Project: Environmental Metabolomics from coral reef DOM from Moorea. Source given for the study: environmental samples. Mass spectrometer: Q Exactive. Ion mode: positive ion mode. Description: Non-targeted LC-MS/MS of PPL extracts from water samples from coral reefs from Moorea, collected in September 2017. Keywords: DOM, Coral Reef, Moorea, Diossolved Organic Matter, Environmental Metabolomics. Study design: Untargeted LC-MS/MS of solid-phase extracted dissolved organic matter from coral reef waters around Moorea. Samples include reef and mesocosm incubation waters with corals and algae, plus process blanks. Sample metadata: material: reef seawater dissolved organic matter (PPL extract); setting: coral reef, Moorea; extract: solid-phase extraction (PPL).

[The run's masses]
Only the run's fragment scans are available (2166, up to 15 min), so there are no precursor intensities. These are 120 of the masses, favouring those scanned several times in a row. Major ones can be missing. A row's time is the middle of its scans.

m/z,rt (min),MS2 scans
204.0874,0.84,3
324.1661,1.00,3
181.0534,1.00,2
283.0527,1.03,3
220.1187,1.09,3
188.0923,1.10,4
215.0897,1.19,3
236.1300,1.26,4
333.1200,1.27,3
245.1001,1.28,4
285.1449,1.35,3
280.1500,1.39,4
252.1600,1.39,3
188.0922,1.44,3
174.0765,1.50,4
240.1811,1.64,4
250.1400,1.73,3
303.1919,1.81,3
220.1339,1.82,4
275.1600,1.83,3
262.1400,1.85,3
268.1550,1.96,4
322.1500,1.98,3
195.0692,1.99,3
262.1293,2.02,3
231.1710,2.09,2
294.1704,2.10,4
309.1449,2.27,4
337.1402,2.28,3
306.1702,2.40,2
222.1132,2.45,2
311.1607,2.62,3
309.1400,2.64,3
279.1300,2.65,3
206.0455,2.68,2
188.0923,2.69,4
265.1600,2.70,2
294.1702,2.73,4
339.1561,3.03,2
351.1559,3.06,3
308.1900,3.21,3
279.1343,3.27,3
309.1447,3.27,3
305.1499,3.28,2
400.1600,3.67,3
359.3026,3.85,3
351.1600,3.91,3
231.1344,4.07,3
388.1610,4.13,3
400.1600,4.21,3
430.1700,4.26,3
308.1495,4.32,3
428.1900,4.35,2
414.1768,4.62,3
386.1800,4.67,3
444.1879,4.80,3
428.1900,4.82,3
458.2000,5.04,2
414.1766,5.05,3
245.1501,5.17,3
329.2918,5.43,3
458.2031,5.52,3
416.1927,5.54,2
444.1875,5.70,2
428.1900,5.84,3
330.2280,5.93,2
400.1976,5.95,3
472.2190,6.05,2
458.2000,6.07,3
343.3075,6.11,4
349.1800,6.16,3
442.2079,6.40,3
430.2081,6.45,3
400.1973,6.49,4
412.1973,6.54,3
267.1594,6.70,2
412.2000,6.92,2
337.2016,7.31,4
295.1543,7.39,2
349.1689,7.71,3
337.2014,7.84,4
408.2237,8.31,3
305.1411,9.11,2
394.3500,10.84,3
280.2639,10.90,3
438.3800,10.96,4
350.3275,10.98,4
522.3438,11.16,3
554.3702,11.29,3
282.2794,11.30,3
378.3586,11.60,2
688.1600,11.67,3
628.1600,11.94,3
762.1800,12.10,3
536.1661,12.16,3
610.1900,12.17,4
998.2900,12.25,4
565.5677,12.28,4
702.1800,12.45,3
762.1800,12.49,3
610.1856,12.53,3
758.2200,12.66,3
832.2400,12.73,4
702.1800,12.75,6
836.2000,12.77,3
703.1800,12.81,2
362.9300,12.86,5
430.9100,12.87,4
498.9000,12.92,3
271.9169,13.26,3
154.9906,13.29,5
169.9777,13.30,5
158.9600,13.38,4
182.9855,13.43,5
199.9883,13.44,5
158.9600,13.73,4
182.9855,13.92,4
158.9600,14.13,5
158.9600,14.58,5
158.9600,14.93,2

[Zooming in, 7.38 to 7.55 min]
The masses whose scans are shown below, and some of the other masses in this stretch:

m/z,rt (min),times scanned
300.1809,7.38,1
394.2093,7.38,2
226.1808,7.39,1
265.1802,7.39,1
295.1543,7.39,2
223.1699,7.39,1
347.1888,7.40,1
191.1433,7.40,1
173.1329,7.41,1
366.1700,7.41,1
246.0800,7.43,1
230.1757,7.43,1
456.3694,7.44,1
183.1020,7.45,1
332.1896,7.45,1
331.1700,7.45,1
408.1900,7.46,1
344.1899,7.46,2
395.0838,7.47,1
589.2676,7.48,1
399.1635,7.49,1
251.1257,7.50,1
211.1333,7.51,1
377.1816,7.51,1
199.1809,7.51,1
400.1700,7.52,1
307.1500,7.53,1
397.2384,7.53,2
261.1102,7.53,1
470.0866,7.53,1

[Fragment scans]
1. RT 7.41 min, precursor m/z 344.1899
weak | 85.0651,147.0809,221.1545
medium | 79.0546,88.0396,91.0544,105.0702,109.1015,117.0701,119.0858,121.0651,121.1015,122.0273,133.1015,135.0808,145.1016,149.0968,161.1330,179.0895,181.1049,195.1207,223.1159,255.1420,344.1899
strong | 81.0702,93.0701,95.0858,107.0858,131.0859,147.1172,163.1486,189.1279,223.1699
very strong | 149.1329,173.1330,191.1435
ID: Ion formula probably C17H30NO4S+.
Fragment ions: 344.1899 precursor; 255.1420 C14H23O2S+ (C3H7NO2 lost); 223.1699 C14H23O2+; 223.1159 C13H19OS+; 195.1207 C12H19S+; 191.1435 C13H19O+; 189.1279 C13H17O+; 181.1049 C11H17S+; 179.0895 C11H15S+; 173.1330 C13H17+; 163.1486 C12H19+; 161.1330 C12H17+; 149.1329 C11H17+; 149.0968 C10H13O+; 147.1172 C11H15+; 145.1016 C11H13+; 135.0808 C9H11O+; 133.1015 C10H13+; 131.0859 C10H11+; 122.0273 C3H8NO2S+; 121.1015 C9H13+; 121.0651 C8H9O+; 119.0858 C9H11+; 117.0701 C9H9+; 109.1015 C8H13+; 107.0858 C8H11+; 105.0702 C8H9+; 95.0858 C7H11+; 93.0701 C7H9+; 91.0544 C7H7+; 88.0396 C3H6NO2+; 81.0702 C6H9+; 79.0546 C6H7+

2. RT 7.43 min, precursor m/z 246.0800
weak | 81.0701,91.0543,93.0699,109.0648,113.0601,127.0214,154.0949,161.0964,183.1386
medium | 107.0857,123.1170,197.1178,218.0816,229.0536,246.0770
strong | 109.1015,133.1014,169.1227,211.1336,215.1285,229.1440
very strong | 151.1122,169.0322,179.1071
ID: Neutral losses: NH3 to 229.0536. By mass alone: 151.1122 C10H15O+, 123.1170 C9H15+, 109.1015 C8H13+, 107.0857 C8H11+. No formula scored well. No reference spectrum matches.

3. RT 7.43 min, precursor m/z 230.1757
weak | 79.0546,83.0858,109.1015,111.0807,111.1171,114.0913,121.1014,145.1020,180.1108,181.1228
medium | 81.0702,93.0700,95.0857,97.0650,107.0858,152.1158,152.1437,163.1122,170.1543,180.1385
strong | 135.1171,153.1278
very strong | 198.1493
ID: C12H24NO3+; most likely C12H23NO3 as [M+H]+. No structure assigned. Class: Fatty Acyls.
Fragment ions: 198.1493 C11H20NO2+ (CH4O lost); 180.1385 C11H18NO+; 170.1543 C10H20NO+ (C2H4O2 lost); 163.1122 C11H15O+; 153.1278 C10H17O+ (C2H7NO2 lost); 152.1437 C10H18N+ (C2H6O3 lost); 135.1171 C10H15+; 107.0858 C8H11+; 97.0650 C6H9O+; 95.0857 C7H11+; 93.0700 C7H9+; 81.0702 C6H9+

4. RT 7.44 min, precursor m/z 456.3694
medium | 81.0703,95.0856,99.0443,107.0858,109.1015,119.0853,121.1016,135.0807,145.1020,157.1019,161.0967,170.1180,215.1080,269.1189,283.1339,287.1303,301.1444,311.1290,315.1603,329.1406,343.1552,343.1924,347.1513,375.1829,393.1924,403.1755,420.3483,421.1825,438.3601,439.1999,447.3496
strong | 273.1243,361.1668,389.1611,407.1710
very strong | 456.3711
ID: Composition C26H50NO5+; not identified further. A better scan would help confirm this.

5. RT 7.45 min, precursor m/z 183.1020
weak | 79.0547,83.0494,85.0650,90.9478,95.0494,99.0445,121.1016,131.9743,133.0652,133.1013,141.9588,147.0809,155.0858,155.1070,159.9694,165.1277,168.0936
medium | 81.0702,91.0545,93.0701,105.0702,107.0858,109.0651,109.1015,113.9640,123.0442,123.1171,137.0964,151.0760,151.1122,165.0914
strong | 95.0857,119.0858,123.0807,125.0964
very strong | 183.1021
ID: Composition C10H15O3+; not identified further.
Fragment ions: 183.1021 precursor; 165.0914 C10H13O2+ (H2O lost); 155.1070 C9H15O2+ (CO lost); 151.0760 C9H11O2+ (CH4O lost); 147.0809 C10H11O+ (2 H2O lost); 137.0964 C9H13O+ (CH2O2 lost); 133.0652 C9H9O+; 125.0964 C8H13O+ (C2H2O2 lost); 123.0807 C8H11O+ (C2H4O2 lost); 123.0442 C7H7O2+ (C3H8O lost); 121.1016 C9H13+ (CH2O3 lost); 119.0858 C9H11+ (CH2O2 + H2O lost); 109.1015 C8H13+ (C2H2O3 lost); 109.0651 C7H9O+ (C3H6O2 lost); 107.0858 C8H11+ (C2H4O3 lost); 105.0702 C8H9+ (C2H6O3 lost); 99.0445 C5H7O2+ (C5H8O lost); 95.0857 C7H11+ (C3H4O3 lost); 95.0494 C6H7O+ (C4H8O2 lost); 93.0701 C7H9+ (C3H6O3 lost); 91.0545 C7H7+ (C3H8O3 lost); 85.0650 C5H9O+ (C5H6O2 lost); 83.0494 C5H7O+; 81.0702 C6H9+; 79.0547 C6H7+

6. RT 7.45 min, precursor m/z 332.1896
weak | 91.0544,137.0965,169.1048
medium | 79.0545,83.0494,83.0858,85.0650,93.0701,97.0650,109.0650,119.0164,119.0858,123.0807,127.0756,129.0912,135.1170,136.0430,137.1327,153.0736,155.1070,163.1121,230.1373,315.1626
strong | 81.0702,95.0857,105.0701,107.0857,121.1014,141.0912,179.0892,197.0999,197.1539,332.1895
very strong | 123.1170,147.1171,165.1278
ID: Ion formula probably C16H30NO4S+.
Fragment ions: 332.1895 precursor; 315.1626 C16H27O4S+ (NH3 lost); 197.1539 C12H21O2+; 197.0999 C11H17OS+; 179.0892 C11H15S+; 165.1278 C11H17O+; 163.1121 C11H15O+; 155.1070 C9H15O2+; 153.0736 C9H13S+; 147.1171 C11H15+; 141.0912 C8H13O2+; 137.1327 C10H17+; 136.0430 C4H10NO2S+; 135.1170 C10H15+; 129.0912 C7H13O2+; 127.0756 C7H11O2+; 123.1170 C9H15+; 123.0807 C8H11O+; 121.1014 C9H13+; 119.0858 C9H11+; 119.0164 C4H7O2S+; 109.0650 C7H9O+; 107.0857 C8H11+; 105.0701 C8H9+; 97.0650 C6H9O+; 95.0857 C7H11+; 93.0701 C7H9+; 85.0650 C5H9O+; 83.0858 C6H11+; 83.0494 C5H7O+; 81.0702 C6H9+; 79.0545 C6H7+

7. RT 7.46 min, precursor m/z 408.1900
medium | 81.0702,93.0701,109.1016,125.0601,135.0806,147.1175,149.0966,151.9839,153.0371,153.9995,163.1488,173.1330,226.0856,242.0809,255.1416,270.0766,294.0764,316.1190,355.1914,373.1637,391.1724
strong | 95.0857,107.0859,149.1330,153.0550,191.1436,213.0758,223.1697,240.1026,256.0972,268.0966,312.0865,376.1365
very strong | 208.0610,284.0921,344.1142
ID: By mass alone: 173.1330 C13H17+, 163.1488 C12H19+, 153.0550 C8H9O3+, 149.1330 C11H17+, 149.0966 C10H13O+, 147.1175 C11H15+, 135.0806 C9H11O+, 125.0601 C7H9O2+, 109.1016 C8H13+, 107.0859 C8H11+, 95.0857 C7H11+, 93.0701 C7H9+, 81.0702 C6H9+. Ranked ion formulas (unconfirmed): C21H27N3NaO4+, score 0.09. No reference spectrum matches.

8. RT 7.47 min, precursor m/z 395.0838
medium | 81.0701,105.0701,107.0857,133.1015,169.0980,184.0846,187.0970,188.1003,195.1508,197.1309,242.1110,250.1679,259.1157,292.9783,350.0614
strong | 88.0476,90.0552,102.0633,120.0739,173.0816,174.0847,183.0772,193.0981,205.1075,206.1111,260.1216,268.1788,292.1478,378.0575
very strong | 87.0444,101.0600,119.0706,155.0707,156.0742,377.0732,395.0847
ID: Neutral losses: NH3 to 378.0575, H2O to 377.0732, CH3NO to 350.0614. By mass alone: 169.0980 C8H13N2O2+, 155.0707 C8H11O3+, 133.1015 C10H13+, 119.0706 C5H11O3+, 107.0857 C8H11+, 105.0701 C8H9+, 101.0600 C5H9O2+, 90.0552 C3H8NO2+, 87.0444 C4H7O2+, 81.0701 C6H9+. No formula scored well. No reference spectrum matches.

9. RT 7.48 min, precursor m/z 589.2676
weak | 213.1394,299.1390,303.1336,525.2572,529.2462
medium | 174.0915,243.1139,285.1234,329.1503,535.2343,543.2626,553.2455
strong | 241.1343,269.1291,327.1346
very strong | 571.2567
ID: C32H37N4O7+; most likely C32H36N4O7 as [M+H]+. No structure assigned. Class: Tetrapyrroles and derivatives.
Fragment ions: 571.2567 C32H35N4O6+ (H2O lost); 553.2455 C32H33N4O5+ (2 H2O lost); 543.2626 C31H35N4O5+ (CH2O2 lost); 535.2343 C32H31N4O4+ (3 H2O lost); 329.1503 C18H21N2O4+; 327.1346 C18H19N2O4+; 285.1234 C16H17N2O3+; 269.1291 C16H17N2O2+; 243.1139 C14H15N2O2+; 241.1343 C15H17N2O+; 174.0915 C11H12NO+

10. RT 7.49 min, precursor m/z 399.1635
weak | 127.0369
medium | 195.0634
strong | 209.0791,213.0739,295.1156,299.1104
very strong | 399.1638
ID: C17H28NaO9+; most likely C17H28O9 as [M+Na]+. No structure assigned. Class: Carboxylic acids and derivatives.
Fragment ions: 399.1638 precursor; 299.1104 C12H20NaO7+; 295.1156 C13H20NaO6+; 213.0739 C8H14NaO5+; 209.0791 C9H14NaO4+; 195.0634 C8H12NaO4+; 127.0369 C4H8NaO3+
Chance of each structure for C17H28O9 [M+Na]+: COC(=O)CC(C)OC(=O)CC(C)OC(=O)CC(C)OC(=O)CC(C)O (in silico), p=0.20; none of these, p=0.80

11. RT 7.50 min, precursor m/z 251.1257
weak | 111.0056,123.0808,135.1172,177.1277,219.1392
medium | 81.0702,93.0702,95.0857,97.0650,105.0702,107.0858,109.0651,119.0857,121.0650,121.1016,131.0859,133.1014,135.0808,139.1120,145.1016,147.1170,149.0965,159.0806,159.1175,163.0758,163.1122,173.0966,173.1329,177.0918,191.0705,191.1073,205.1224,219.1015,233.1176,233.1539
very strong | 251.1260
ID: C12H20NaO4+; most likely C12H20O4 as [M+Na]+. No structure assigned.
Fragment ions: 251.1260 precursor; 191.1073 C12H15O2+; 177.1277 C12H17O+; 177.0918 C11H13O2+; 173.0966 C12H13O+; 163.1122 C11H15O+; 163.0758 C10H11O2+; 159.1175 C12H15+; 159.0806 C11H11O+; 149.0965 C10H13O+; 147.1170 C11H15+; 145.1016 C11H13+; 139.1120 C9H15O+; 135.1172 C10H15+; 135.0808 C9H11O+; 133.1014 C10H13+; 131.0859 C10H11+; 123.0808 C8H11O+; 121.1016 C9H13+; 121.0650 C8H9O+; 119.0857 C9H11+; 111.0056 C3H4NaO3+; 109.0651 C7H9O+; 107.0858 C8H11+; 105.0702 C8H9+; 97.0650 C6H9O+; 95.0857 C7H11+; 93.0702 C7H9+; 81.0702 C6H9+

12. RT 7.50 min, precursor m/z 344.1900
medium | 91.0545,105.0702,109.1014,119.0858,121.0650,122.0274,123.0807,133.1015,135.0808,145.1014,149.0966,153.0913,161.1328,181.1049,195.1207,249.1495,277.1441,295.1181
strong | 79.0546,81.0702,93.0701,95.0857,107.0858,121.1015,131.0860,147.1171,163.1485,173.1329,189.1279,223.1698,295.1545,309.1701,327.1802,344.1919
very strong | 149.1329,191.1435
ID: C17H30NO4S+; most likely C17H29NO4S as [M+H]+. No structure assigned.
Fragment ions: 344.1919 precursor; 249.1495 C15H21O3+; 223.1698 C14H23O2+; 195.1207 C12H19S+; 191.1435 C13H19O+; 189.1279 C13H17O+; 181.1049 C11H17S+; 173.1329 C13H17+; 163.1485 C12H19+; 161.1328 C12H17+; 153.0913 C9H13O2+; 149.1329 C11H17+; 149.0966 C10H13O+; 147.1171 C11H15+; 145.1014 C11H13+; 135.0808 C9H11O+; 133.1015 C10H13+; 131.0860 C10H11+; 123.0807 C8H11O+; 122.0274 C3H8NO2S+; 121.1015 C9H13+; 121.0650 C8H9O+; 119.0858 C9H11+; 109.1014 C8H13+; 107.0858 C8H11+; 105.0702 C8H9+; 95.0857 C7H11+; 93.0701 C7H9+; 91.0545 C7H7+; 81.0702 C6H9+; 79.0546 C6H7+

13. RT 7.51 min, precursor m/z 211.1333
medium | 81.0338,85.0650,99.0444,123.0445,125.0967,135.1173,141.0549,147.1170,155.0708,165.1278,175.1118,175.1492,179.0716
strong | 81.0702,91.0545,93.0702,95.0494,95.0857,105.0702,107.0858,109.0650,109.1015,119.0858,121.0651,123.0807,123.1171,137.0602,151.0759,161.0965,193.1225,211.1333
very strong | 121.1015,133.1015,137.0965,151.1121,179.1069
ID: Composition C12H19O3+; not identified further.
Fragment ions: 211.1333 precursor; 193.1225 C12H17O2+ (H2O lost); 179.1069 C11H15O2+ (CH4O lost); 175.1118 C12H15O+ (2 H2O lost); 165.1278 C11H17O+ (CH2O2 lost); 161.0965 C11H13O+; 155.0708 C8H11O3+ (C4H8 lost); 151.1121 C10H15O+ (C2H4O2 lost); 151.0759 C9H11O2+ (C3H8O lost); 147.1170 C11H15+ (CH2O2 + H2O lost); 141.0549 C7H9O3+ (C5H10 lost); 137.0965 C9H13O+ (C3H6O2 lost); 137.0602 C8H9O2+ (C4H10O lost); 135.1173 C10H15+ (C2H4O3 lost); 133.1015 C10H13+ (C2H6O3 lost); 125.0967 C8H13O+ (C4H6O2 lost); 123.1171 C9H15+ (C3H4O3 lost); 123.0807 C8H11O+ (C4H8O2 lost); 123.0445 C7H7O2+ (C5H12O lost); 121.1015 C9H13+ (C3H6O3 lost); 121.0651 C8H9O+ (C4H10O2 lost); 119.0858 C9H11+ (C3H8O3 lost); 109.1015 C8H13+; 109.0650 C7H9O+; 107.0858 C8H11+; 105.0702 C8H9+; 99.0444 C5H7O2+; 95.0857 C7H11+; 95.0494 C6H7O+; 93.0702 C7H9+; 91.0545 C7H7+; 85.0650 C5H9O+; 81.0702 C6H9+; 81.0338 C5H5O+

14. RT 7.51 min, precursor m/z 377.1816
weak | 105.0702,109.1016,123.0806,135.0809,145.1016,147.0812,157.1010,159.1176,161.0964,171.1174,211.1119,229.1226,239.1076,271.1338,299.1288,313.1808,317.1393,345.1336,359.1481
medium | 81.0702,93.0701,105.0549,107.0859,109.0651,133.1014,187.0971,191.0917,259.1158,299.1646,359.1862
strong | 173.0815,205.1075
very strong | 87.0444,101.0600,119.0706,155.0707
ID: Comes out with scan 10, and the two masses fit one molecule, C17H28O9, as [M+Na]+ there and [M+H]+ here. The ion is then C17H29O9+.
Fragment ions: 205.1075 C9H17O5+; 191.0917 C8H15O5+; 187.0971 C9H15O4+; 173.0815 C8H13O4+; 155.0707 C8H11O3+; 133.1014 C10H13+; 119.0706 C5H11O3+; 109.0651 C7H9O+; 107.0859 C8H11+; 105.0549 C4H9O3+; 101.0600 C5H9O2+; 93.0701 C7H9+; 87.0444 C4H7O2+; 81.0702 C6H9+

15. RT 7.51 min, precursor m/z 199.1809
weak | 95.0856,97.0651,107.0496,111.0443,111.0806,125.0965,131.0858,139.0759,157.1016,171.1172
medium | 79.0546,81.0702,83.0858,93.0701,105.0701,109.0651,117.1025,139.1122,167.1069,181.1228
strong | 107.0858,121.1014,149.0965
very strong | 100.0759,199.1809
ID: C11H23N2O+; most likely C11H22N2O as [M+H]+. No structure assigned.
Fragment ions: 199.1809 precursor; 139.1122 C9H15O+ (C2H8N2 lost); 125.0965 C8H13O+ (C3H10N2 lost); 121.1014 C9H13+; 117.1025 C5H13N2O+ (C6H10 lost); 109.0651 C7H9O+; 107.0858 C8H11+; 105.0701 C8H9+; 100.0759 C5H10NO+ (C6H13N lost); 93.0701 C7H9+; 83.0858 C6H11+; 81.0702 C6H9+; 79.0546 C6H7+

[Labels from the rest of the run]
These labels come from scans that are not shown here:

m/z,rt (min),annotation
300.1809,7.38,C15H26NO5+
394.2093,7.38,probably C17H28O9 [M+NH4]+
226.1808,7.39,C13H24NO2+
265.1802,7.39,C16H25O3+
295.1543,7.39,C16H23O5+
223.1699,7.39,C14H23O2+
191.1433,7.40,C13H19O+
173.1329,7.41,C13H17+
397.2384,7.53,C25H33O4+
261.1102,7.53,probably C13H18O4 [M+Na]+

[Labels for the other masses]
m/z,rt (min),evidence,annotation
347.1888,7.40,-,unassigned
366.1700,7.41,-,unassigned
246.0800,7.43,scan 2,unassigned
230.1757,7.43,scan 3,probably C12H23NO3 [M+H]+
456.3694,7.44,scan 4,probably C26H50NO5+
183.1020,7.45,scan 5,C10H15O3+
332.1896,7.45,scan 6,tentatively C16H30NO4S+
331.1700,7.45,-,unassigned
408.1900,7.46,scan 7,unassigned
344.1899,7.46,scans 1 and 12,probably C17H29NO4S [M+H]+
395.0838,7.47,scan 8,unassigned
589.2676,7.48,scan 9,probably C32H36N4O7 [M+H]+
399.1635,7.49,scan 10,probably C17H28O9 [M+Na]+
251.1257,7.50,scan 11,probably C12H20O4 [M+Na]+
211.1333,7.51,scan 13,C12H19O3+
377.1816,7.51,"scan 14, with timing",probably [M+H]+ of the molecule that gives 399.1635 (C17H28O9)
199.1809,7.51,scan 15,probably C11H22N2O [M+H]+
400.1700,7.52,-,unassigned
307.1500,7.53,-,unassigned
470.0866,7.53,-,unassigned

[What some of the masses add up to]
- At 7.49 min, 2 masses probably come from one molecule, C17H28O9: 399.1635 [M+Na]+ and 377.1816 [M+H]+.